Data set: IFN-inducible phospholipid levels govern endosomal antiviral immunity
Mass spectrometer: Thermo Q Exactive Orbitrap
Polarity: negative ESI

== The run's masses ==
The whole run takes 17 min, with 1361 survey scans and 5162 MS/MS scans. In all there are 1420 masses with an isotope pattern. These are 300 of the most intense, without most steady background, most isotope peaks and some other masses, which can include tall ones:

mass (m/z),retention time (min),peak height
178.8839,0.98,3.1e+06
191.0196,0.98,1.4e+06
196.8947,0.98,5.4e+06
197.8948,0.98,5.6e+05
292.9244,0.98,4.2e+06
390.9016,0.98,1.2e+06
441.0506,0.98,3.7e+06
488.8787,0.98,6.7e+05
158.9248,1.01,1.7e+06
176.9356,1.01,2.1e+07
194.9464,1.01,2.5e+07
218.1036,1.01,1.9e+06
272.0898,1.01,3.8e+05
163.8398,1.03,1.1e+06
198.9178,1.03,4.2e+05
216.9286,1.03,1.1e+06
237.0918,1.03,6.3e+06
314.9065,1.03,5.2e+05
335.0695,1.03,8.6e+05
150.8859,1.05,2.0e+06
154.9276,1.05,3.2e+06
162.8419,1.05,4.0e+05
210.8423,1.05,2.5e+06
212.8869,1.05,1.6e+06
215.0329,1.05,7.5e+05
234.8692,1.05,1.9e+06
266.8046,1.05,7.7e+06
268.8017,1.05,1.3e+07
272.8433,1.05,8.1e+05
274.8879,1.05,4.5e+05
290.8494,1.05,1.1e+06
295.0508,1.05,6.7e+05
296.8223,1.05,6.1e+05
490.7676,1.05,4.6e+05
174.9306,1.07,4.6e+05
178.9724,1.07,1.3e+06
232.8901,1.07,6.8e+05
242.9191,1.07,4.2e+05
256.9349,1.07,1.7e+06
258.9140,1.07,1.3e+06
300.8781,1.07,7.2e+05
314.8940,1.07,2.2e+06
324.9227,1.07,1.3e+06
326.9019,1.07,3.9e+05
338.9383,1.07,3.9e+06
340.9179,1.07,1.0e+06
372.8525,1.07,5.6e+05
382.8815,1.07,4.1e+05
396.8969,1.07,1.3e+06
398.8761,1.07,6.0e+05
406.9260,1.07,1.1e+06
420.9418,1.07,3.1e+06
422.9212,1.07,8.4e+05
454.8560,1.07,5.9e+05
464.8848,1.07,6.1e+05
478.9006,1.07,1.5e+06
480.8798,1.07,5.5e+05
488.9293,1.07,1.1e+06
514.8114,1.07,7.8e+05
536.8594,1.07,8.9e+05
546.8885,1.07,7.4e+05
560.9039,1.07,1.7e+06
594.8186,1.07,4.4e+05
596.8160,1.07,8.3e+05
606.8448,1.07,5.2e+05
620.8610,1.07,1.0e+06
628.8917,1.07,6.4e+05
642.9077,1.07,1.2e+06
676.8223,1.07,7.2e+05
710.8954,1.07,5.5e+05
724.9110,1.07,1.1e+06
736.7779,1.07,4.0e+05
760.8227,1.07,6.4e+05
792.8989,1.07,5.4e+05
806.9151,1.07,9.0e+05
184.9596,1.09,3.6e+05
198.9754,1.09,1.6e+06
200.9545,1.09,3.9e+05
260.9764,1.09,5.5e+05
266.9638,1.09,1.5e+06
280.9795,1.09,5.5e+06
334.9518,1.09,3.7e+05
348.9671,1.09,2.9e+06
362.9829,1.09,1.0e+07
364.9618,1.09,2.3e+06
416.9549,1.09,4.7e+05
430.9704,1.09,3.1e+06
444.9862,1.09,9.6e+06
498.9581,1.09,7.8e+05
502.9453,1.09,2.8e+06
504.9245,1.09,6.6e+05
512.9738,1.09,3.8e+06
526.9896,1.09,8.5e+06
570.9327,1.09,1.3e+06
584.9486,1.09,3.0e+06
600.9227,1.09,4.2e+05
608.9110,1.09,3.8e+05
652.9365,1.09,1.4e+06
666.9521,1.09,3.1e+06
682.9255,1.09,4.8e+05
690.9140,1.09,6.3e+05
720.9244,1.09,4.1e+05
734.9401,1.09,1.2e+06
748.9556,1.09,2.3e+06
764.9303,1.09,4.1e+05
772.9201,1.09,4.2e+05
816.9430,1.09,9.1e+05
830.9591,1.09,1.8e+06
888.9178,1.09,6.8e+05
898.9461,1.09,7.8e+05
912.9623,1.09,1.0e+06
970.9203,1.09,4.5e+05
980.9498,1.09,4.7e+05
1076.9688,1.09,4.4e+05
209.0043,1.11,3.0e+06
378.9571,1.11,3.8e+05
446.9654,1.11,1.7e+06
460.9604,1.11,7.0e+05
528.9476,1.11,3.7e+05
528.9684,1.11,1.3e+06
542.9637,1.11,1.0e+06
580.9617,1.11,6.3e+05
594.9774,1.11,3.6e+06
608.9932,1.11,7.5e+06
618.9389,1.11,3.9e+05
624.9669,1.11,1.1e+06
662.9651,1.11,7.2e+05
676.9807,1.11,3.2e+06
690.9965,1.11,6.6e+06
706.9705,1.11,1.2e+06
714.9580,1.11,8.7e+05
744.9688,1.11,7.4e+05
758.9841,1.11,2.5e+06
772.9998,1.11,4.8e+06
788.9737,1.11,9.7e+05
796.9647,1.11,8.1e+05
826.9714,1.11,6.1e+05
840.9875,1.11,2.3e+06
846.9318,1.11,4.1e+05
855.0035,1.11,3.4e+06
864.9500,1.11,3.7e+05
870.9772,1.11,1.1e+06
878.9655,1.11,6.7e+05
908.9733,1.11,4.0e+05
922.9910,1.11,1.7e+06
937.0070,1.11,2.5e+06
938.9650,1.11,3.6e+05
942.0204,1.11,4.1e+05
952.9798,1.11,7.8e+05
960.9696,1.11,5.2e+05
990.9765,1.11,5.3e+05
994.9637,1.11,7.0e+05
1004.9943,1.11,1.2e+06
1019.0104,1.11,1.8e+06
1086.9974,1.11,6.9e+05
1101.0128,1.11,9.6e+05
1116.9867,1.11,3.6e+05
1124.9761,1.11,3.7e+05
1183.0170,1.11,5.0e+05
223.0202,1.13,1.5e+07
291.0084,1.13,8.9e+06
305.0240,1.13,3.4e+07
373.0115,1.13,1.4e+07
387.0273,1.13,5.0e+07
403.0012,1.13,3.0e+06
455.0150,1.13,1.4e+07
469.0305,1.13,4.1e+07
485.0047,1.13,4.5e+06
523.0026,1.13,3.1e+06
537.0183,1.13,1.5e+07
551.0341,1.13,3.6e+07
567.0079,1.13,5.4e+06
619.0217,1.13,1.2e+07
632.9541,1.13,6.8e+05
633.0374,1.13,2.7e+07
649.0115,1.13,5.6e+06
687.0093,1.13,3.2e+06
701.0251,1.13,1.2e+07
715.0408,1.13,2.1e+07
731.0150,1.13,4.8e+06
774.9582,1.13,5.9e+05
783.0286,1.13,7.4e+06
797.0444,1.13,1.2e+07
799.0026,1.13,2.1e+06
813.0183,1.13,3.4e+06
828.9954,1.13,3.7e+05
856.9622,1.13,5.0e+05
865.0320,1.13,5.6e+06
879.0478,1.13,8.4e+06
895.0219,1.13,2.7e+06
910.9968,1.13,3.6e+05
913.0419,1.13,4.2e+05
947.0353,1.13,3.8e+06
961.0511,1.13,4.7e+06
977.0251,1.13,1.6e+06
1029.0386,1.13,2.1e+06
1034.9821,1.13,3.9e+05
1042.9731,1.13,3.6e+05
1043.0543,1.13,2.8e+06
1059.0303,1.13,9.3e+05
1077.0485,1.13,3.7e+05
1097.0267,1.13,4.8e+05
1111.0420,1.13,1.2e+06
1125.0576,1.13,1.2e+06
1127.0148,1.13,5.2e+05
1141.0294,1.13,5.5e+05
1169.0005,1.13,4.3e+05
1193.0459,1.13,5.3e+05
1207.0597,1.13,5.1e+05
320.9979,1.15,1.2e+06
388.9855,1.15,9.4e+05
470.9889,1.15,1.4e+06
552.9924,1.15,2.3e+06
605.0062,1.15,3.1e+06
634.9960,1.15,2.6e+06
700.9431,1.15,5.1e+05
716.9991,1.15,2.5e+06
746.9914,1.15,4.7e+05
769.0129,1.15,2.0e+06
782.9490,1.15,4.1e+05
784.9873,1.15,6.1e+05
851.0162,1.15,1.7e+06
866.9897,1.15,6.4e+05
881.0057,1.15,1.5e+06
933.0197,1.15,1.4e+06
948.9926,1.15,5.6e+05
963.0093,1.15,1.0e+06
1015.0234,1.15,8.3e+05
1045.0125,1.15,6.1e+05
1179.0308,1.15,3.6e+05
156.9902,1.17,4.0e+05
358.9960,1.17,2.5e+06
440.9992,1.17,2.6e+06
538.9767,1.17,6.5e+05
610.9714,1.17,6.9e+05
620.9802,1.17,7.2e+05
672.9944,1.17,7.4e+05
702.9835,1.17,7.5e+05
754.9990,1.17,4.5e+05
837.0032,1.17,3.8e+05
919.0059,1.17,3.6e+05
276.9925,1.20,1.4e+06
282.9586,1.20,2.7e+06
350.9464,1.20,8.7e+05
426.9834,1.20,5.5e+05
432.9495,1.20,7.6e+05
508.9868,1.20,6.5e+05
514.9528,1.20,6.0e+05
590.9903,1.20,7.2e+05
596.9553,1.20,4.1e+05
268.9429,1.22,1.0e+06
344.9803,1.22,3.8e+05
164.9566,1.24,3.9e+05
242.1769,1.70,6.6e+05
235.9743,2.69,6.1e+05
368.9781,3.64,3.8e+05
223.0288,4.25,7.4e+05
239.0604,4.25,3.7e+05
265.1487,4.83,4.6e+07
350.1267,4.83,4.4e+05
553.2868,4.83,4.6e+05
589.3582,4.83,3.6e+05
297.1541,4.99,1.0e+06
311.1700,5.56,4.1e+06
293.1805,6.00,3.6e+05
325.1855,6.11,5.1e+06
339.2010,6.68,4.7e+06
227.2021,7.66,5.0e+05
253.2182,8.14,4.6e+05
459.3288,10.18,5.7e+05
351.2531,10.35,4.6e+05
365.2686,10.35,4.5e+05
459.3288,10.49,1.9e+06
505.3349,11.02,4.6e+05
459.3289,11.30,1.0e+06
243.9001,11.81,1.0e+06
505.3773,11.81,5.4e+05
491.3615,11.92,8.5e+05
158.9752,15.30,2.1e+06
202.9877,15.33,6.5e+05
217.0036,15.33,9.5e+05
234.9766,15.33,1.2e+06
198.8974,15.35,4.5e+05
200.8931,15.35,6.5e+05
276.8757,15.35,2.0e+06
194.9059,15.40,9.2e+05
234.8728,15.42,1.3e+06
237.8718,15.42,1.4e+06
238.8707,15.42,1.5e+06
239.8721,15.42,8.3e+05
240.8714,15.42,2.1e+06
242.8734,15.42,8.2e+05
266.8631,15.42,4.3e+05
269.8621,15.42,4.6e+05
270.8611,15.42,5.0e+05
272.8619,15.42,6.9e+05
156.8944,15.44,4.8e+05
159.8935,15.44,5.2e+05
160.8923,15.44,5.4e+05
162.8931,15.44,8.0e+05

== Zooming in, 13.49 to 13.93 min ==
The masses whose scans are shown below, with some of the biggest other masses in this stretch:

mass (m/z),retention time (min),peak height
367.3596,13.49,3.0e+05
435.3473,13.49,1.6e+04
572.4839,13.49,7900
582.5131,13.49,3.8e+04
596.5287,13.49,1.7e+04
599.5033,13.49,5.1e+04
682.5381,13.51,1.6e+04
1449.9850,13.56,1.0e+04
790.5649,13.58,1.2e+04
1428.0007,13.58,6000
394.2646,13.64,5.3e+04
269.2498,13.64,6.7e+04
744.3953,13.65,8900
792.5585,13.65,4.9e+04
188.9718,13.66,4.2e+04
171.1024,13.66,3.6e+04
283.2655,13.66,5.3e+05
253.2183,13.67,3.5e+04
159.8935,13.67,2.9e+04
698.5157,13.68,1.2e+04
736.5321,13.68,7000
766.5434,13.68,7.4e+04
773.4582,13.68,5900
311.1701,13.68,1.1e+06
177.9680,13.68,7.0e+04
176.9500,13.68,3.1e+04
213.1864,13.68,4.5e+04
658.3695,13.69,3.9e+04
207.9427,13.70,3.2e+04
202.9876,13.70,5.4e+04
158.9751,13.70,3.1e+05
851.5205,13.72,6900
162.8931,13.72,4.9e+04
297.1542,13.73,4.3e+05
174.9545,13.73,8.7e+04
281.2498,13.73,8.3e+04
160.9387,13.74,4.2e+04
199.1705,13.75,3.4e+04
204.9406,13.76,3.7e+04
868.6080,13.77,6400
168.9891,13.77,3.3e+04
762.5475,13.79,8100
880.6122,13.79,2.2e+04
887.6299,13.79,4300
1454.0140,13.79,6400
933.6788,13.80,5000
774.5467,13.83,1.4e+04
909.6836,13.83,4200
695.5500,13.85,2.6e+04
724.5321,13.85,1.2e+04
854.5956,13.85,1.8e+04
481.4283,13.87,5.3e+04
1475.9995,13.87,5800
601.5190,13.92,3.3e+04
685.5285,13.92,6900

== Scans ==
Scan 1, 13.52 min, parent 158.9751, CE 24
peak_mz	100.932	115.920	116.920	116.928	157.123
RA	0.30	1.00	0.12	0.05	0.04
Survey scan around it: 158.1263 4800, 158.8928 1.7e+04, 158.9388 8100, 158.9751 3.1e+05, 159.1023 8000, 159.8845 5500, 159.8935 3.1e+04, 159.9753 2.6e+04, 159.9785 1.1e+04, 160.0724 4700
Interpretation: Likely inorganic or metal-containing ion. Estimated probability 0.80.

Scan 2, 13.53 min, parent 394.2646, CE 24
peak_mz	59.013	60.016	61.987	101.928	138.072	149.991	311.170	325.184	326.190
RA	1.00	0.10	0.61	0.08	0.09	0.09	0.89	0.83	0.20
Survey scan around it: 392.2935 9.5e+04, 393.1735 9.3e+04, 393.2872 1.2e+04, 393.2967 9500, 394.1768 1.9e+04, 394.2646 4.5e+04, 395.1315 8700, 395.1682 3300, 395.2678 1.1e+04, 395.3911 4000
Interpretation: Tentative formulas, best first: C19H40NO5S- 0.10. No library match.

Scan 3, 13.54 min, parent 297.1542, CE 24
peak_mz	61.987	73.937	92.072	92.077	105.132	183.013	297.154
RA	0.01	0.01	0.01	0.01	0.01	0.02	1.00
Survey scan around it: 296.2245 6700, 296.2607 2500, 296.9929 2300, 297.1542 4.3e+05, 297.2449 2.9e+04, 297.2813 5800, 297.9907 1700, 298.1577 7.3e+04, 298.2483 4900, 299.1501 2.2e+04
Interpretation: Composition C16H25O3S-; not identified further.

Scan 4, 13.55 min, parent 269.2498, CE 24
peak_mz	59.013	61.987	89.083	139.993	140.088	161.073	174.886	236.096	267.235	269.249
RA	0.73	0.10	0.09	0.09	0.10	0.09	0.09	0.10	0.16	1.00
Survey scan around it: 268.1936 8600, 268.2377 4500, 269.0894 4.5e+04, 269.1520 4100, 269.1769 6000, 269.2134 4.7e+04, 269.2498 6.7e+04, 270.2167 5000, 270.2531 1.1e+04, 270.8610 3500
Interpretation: Composition C17H33O2-; not identified further. The spectrum may be mixed.

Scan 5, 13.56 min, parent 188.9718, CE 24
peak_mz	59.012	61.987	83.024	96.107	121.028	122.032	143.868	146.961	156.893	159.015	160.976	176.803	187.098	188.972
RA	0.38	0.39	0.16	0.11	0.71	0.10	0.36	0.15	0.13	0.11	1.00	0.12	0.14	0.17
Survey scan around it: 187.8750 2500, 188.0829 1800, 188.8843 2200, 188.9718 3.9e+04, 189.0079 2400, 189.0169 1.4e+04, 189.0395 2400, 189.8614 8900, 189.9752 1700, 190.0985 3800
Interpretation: Precursor loses CO to 160.976, C2H2O to 146.961. No formula scored well. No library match.

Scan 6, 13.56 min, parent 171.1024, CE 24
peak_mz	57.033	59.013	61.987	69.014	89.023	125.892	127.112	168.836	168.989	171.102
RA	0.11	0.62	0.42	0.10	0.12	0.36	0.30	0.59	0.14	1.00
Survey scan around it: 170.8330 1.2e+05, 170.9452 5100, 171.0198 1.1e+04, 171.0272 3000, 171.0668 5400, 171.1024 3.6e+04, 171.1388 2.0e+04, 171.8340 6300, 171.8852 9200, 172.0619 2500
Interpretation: Precursor loses CO2 to 127.112. No formula scored well. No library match. The spectrum may be mixed.

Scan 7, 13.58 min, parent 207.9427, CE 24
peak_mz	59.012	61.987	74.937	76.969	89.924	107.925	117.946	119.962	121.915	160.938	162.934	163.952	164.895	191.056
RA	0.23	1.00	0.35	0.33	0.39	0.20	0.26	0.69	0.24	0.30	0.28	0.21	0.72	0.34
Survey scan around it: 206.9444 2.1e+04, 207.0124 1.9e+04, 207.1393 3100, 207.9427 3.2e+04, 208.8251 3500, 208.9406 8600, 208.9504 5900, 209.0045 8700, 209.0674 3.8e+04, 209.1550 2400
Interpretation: Likely inorganic or metal-containing ion. Estimated probability 0.80.

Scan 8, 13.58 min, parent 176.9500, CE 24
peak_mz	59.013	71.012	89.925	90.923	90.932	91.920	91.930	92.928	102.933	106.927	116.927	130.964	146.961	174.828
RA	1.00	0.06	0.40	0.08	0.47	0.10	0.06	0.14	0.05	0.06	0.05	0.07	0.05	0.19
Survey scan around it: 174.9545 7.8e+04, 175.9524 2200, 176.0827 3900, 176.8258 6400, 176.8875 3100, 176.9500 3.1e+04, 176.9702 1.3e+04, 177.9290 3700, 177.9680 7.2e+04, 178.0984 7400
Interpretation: Likely inorganic or metal-containing ion. Estimated probability 0.80.

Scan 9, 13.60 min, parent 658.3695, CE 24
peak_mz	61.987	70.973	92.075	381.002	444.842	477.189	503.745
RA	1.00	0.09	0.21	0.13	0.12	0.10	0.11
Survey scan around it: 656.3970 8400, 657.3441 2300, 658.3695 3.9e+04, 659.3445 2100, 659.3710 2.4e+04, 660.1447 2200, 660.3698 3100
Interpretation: Tentative formulas, best first: C33H57NO10P- 0.30. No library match.

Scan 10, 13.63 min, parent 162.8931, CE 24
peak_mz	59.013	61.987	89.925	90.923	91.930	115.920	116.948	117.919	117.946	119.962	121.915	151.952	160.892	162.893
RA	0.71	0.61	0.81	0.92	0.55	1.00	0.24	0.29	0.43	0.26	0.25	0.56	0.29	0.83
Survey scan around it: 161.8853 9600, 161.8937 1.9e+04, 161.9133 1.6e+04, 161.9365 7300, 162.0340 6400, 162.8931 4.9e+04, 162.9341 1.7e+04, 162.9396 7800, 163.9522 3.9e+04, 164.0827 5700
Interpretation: Likely inorganic or metal-containing ion. Estimated probability 0.80.

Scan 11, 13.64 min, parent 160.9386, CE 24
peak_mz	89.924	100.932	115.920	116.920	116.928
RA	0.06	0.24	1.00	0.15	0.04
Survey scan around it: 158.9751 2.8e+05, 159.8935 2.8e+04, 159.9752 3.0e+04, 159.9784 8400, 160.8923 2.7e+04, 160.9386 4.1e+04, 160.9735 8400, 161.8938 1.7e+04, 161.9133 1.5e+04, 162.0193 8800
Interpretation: Likely inorganic or metal-containing ion. Estimated probability 0.80. The spectrum may be mixed.

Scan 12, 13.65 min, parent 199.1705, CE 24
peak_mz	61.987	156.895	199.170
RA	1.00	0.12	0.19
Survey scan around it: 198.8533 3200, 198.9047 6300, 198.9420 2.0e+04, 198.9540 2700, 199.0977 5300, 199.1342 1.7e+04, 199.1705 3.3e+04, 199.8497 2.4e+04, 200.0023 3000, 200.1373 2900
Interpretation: Likely inorganic or metal-containing ion. Estimated probability 0.80. The spectrum may be mixed.

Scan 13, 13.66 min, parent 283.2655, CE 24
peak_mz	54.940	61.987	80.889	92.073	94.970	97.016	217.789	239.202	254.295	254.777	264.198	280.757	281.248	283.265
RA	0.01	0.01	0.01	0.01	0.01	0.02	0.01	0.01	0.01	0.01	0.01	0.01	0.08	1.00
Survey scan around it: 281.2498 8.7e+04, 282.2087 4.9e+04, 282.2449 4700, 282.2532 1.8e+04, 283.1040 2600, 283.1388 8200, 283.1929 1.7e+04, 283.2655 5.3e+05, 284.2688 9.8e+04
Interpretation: Composition C18H35O2-; not identified further. This scan alone may not settle the call.

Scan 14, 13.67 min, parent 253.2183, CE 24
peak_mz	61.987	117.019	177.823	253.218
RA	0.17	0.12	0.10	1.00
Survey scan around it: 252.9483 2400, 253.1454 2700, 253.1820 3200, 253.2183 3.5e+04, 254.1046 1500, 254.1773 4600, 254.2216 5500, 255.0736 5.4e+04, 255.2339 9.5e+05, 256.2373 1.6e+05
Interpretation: Tentative composition C16H29O2-.

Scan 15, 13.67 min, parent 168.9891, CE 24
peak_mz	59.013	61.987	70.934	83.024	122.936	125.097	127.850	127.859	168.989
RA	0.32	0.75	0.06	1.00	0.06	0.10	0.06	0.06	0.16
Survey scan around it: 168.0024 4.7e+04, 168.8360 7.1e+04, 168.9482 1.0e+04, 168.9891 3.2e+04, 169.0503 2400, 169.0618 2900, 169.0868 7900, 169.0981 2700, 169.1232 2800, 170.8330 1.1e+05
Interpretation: No formula scored well. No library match. The spectrum may be mixed.

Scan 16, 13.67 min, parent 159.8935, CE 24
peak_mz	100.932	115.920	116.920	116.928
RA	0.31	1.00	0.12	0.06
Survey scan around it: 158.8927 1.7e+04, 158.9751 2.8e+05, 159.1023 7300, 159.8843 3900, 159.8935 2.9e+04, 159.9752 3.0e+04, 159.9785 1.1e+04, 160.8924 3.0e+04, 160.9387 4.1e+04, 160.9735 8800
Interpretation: Likely inorganic or metal-containing ion. Estimated probability 0.80. The spectrum may be mixed.

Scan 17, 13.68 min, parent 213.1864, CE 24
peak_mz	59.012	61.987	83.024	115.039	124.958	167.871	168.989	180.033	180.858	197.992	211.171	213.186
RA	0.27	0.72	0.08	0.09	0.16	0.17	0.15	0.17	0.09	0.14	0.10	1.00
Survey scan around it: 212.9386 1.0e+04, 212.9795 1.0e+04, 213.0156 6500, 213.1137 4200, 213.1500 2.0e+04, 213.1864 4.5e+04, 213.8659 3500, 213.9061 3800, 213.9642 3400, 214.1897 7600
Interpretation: No formula scored well. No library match. The spectrum may be mixed.

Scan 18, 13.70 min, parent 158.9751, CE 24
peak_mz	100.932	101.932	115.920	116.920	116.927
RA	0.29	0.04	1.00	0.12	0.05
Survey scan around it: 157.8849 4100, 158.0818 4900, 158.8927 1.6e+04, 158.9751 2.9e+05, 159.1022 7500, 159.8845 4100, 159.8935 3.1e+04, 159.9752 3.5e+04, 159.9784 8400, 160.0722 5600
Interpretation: Likely inorganic or metal-containing ion. Estimated probability 0.80.

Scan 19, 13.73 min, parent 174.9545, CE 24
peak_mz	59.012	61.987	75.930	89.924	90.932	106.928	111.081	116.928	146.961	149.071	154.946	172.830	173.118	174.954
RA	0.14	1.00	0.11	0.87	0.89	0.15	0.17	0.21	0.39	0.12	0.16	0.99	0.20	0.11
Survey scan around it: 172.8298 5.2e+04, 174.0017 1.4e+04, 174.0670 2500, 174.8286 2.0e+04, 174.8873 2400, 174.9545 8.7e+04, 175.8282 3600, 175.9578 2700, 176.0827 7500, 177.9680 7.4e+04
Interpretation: Likely inorganic or metal-containing ion. Estimated probability 0.80.

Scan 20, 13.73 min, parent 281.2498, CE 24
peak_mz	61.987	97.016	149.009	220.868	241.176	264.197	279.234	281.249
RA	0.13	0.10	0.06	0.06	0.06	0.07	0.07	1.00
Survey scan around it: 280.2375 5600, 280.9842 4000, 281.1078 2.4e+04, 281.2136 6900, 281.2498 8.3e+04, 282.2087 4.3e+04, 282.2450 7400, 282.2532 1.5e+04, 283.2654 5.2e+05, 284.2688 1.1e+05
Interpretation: Composition C18H33O2-; not identified further. This scan alone may not settle the call.

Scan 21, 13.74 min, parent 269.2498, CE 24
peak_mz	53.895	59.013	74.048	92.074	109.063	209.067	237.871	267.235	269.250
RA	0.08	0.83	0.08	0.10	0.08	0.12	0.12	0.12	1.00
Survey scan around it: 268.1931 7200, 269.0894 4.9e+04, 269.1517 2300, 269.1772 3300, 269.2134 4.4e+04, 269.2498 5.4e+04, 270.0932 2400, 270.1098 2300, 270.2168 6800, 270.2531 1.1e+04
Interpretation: Ion C17H33O2-, likely [M-H]- of C17H34O2; structure open. Estimated probability 0.94.
Annotated peaks:
- 59.013 C2H3O2-
- 269.250 C17H33O2- (precursor)

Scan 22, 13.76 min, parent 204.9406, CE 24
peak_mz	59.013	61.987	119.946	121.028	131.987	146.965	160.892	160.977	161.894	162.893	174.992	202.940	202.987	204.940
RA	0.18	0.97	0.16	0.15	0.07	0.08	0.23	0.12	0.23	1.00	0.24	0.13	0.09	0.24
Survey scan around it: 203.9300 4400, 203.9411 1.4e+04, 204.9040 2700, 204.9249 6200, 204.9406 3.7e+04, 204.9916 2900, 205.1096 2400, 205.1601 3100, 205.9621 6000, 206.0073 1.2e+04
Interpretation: Likely inorganic or metal-containing ion. Estimated probability 0.80.

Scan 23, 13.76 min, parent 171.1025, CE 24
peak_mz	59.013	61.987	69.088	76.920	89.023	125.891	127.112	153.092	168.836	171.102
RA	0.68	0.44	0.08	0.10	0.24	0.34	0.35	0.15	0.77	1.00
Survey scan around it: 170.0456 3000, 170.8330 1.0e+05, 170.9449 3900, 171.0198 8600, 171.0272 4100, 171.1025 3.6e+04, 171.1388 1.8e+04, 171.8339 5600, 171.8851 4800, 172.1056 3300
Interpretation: Tentative composition C9H15O3-. This spectrum alone may not be enough to confirm it. The spectrum may be mixed.

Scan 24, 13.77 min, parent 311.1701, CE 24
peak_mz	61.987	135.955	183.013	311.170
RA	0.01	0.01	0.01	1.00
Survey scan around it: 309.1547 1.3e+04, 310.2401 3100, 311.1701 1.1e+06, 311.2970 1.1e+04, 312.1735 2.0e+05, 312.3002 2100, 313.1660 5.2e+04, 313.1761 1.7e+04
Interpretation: Tentative composition C17H27O3S-. This scan alone may not settle the call. Estimated probability 0.79.
Annotated peaks:
- 183.013 C8H7O3S- loss of C9H20
- 311.170 C17H27O3S- (precursor)

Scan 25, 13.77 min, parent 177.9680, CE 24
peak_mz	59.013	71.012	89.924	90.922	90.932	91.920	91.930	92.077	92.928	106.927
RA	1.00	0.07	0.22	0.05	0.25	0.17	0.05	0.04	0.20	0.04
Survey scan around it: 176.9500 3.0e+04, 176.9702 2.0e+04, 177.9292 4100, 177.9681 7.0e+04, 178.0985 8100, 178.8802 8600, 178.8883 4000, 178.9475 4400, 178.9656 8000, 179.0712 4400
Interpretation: Likely inorganic or metal-containing ion. Estimated probability 0.80.

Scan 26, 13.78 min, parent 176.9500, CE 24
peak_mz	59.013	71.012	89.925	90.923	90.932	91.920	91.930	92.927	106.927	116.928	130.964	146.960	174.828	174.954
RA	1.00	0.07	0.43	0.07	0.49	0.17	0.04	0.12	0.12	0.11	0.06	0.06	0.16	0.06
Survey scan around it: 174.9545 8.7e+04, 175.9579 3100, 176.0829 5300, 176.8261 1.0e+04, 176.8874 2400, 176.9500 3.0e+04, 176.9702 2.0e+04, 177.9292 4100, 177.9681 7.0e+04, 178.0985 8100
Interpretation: Likely inorganic or metal-containing ion. Estimated probability 0.80. The spectrum may be mixed.

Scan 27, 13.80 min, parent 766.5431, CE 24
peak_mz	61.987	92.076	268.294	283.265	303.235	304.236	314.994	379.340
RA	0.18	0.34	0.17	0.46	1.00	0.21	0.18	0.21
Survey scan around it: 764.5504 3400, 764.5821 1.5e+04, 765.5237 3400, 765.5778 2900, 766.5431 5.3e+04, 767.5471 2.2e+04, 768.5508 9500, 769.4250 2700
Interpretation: Tentative composition C43H77NO8P-. Estimated probability 0.87.
Annotated peaks:
- 283.265 C18H35O2-
- 303.235 C20H31O2-
- 379.340 C28H43-

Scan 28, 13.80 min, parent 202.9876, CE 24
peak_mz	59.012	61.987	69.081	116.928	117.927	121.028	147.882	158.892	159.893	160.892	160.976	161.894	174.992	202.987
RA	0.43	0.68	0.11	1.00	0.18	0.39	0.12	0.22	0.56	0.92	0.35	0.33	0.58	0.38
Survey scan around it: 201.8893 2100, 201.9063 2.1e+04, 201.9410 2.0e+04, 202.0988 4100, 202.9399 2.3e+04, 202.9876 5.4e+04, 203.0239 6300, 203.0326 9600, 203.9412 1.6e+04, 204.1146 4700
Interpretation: Likely inorganic or metal-containing ion. This scan alone may not settle the call. Estimated probability 0.78.

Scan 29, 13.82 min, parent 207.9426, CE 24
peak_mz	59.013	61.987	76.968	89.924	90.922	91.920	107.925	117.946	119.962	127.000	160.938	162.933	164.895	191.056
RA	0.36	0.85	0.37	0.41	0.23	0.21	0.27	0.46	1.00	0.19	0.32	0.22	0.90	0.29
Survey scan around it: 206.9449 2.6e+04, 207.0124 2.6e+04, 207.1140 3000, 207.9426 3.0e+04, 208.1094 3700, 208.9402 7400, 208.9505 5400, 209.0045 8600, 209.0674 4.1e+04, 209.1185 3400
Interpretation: Likely inorganic or metal-containing ion. Estimated probability 0.80.

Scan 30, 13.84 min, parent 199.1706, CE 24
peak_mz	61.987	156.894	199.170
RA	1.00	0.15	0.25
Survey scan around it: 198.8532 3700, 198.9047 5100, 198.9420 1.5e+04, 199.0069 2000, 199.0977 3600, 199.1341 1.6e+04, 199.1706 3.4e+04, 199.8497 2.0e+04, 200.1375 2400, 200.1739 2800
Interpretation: Likely inorganic or metal-containing ion. Estimated probability 0.80. The spectrum may be mixed.

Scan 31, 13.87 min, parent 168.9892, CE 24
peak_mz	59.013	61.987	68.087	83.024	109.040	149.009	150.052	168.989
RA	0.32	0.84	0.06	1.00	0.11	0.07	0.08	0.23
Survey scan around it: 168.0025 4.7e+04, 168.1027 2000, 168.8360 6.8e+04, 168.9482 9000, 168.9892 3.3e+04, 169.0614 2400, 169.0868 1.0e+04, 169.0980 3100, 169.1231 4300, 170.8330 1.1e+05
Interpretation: No formula scored well. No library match. The spectrum may be mixed.

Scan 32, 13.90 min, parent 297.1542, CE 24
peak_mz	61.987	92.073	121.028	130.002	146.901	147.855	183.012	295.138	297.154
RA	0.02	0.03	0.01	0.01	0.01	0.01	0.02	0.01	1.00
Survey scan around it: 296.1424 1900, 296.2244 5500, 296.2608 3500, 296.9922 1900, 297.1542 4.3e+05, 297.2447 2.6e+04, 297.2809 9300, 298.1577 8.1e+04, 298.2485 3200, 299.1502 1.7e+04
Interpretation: Composition C16H25O3S-; not identified further.

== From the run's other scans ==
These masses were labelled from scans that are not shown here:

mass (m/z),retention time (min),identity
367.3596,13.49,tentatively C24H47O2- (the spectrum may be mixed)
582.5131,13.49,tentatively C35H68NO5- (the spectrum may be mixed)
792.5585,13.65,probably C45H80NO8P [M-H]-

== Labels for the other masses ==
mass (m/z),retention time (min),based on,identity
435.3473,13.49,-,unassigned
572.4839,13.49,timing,probably [M+Cl]- of the molecule that gives 582.5131 (tentatively C34H67NO3)
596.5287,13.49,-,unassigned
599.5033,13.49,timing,probably [M+NO3]- of the molecule that gives 582.5131 (tentatively C34H67NO3)
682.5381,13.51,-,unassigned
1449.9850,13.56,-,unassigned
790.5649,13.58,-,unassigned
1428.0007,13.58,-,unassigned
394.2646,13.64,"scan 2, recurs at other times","unassigned (perhaps background, or a peak's tail)"
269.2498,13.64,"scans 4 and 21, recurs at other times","probably C17H34O2 [M-H]- (perhaps background, or a peak's tail)"
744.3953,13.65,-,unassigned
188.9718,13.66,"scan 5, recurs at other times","unassigned (perhaps background, or a peak's tail)"
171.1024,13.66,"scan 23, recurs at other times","tentatively C9H15O3- (the spectrum may be mixed) (perhaps background, or a peak's tail)"
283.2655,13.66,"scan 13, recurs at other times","probably C18H35O2- (perhaps background, or a peak's tail)"
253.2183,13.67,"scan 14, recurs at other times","tentatively C16H29O2- (perhaps background, or a peak's tail)"
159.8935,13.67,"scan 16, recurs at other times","probably an inorganic or metal-containing ion (perhaps background, or a peak's tail)"
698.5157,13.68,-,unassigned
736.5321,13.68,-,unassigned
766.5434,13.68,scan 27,tentatively C43H77NO8P-
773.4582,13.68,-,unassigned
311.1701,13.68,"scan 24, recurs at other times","tentatively C17H27O3S- (perhaps background, or a peak's tail)"
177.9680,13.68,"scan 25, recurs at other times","probably an inorganic or metal-containing ion (perhaps background, or a peak's tail)"
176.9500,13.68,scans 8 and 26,probably an inorganic or metal-containing ion
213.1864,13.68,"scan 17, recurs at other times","unassigned (perhaps background, or a peak's tail)"
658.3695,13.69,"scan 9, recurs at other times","unassigned (perhaps background, or a peak's tail)"
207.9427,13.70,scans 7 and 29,probably an inorganic or metal-containing ion
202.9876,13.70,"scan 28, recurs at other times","probably an inorganic or metal-containing ion (perhaps background, or a peak's tail)"
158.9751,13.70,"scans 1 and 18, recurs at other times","probably an inorganic or metal-containing ion (perhaps background, or a peak's tail)"
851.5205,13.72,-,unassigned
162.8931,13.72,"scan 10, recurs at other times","probably an inorganic or metal-containing ion (perhaps background, or a peak's tail)"
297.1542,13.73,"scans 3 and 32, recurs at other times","probably C16H25O3S- (perhaps background, or a peak's tail)"
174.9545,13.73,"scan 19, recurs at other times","probably an inorganic or metal-containing ion (perhaps background, or a peak's tail)"
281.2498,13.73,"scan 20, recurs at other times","probably C18H33O2- (perhaps background, or a peak's tail)"
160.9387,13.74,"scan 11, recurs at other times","probably an inorganic or metal-containing ion (perhaps background, or a peak's tail)"
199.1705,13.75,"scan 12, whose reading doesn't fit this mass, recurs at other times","unassigned (perhaps background, or a peak's tail)"
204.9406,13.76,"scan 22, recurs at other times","probably an inorganic or metal-containing ion (perhaps background, or a peak's tail)"
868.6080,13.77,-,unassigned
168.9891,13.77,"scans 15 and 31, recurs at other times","unassigned (perhaps background, or a peak's tail)"
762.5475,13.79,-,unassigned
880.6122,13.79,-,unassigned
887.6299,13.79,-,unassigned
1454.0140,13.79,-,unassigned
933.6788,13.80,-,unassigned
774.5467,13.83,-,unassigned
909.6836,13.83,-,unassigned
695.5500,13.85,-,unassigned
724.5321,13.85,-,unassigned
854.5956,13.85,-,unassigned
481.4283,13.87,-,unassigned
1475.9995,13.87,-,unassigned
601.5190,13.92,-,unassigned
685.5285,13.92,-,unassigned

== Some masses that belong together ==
- At 13.49 min, 3 masses probably come from one molecule, C34H67NO3: 582.5131 [M+HCOO]-, 572.4839 [M+Cl]- and 599.5033 [M+NO3]-.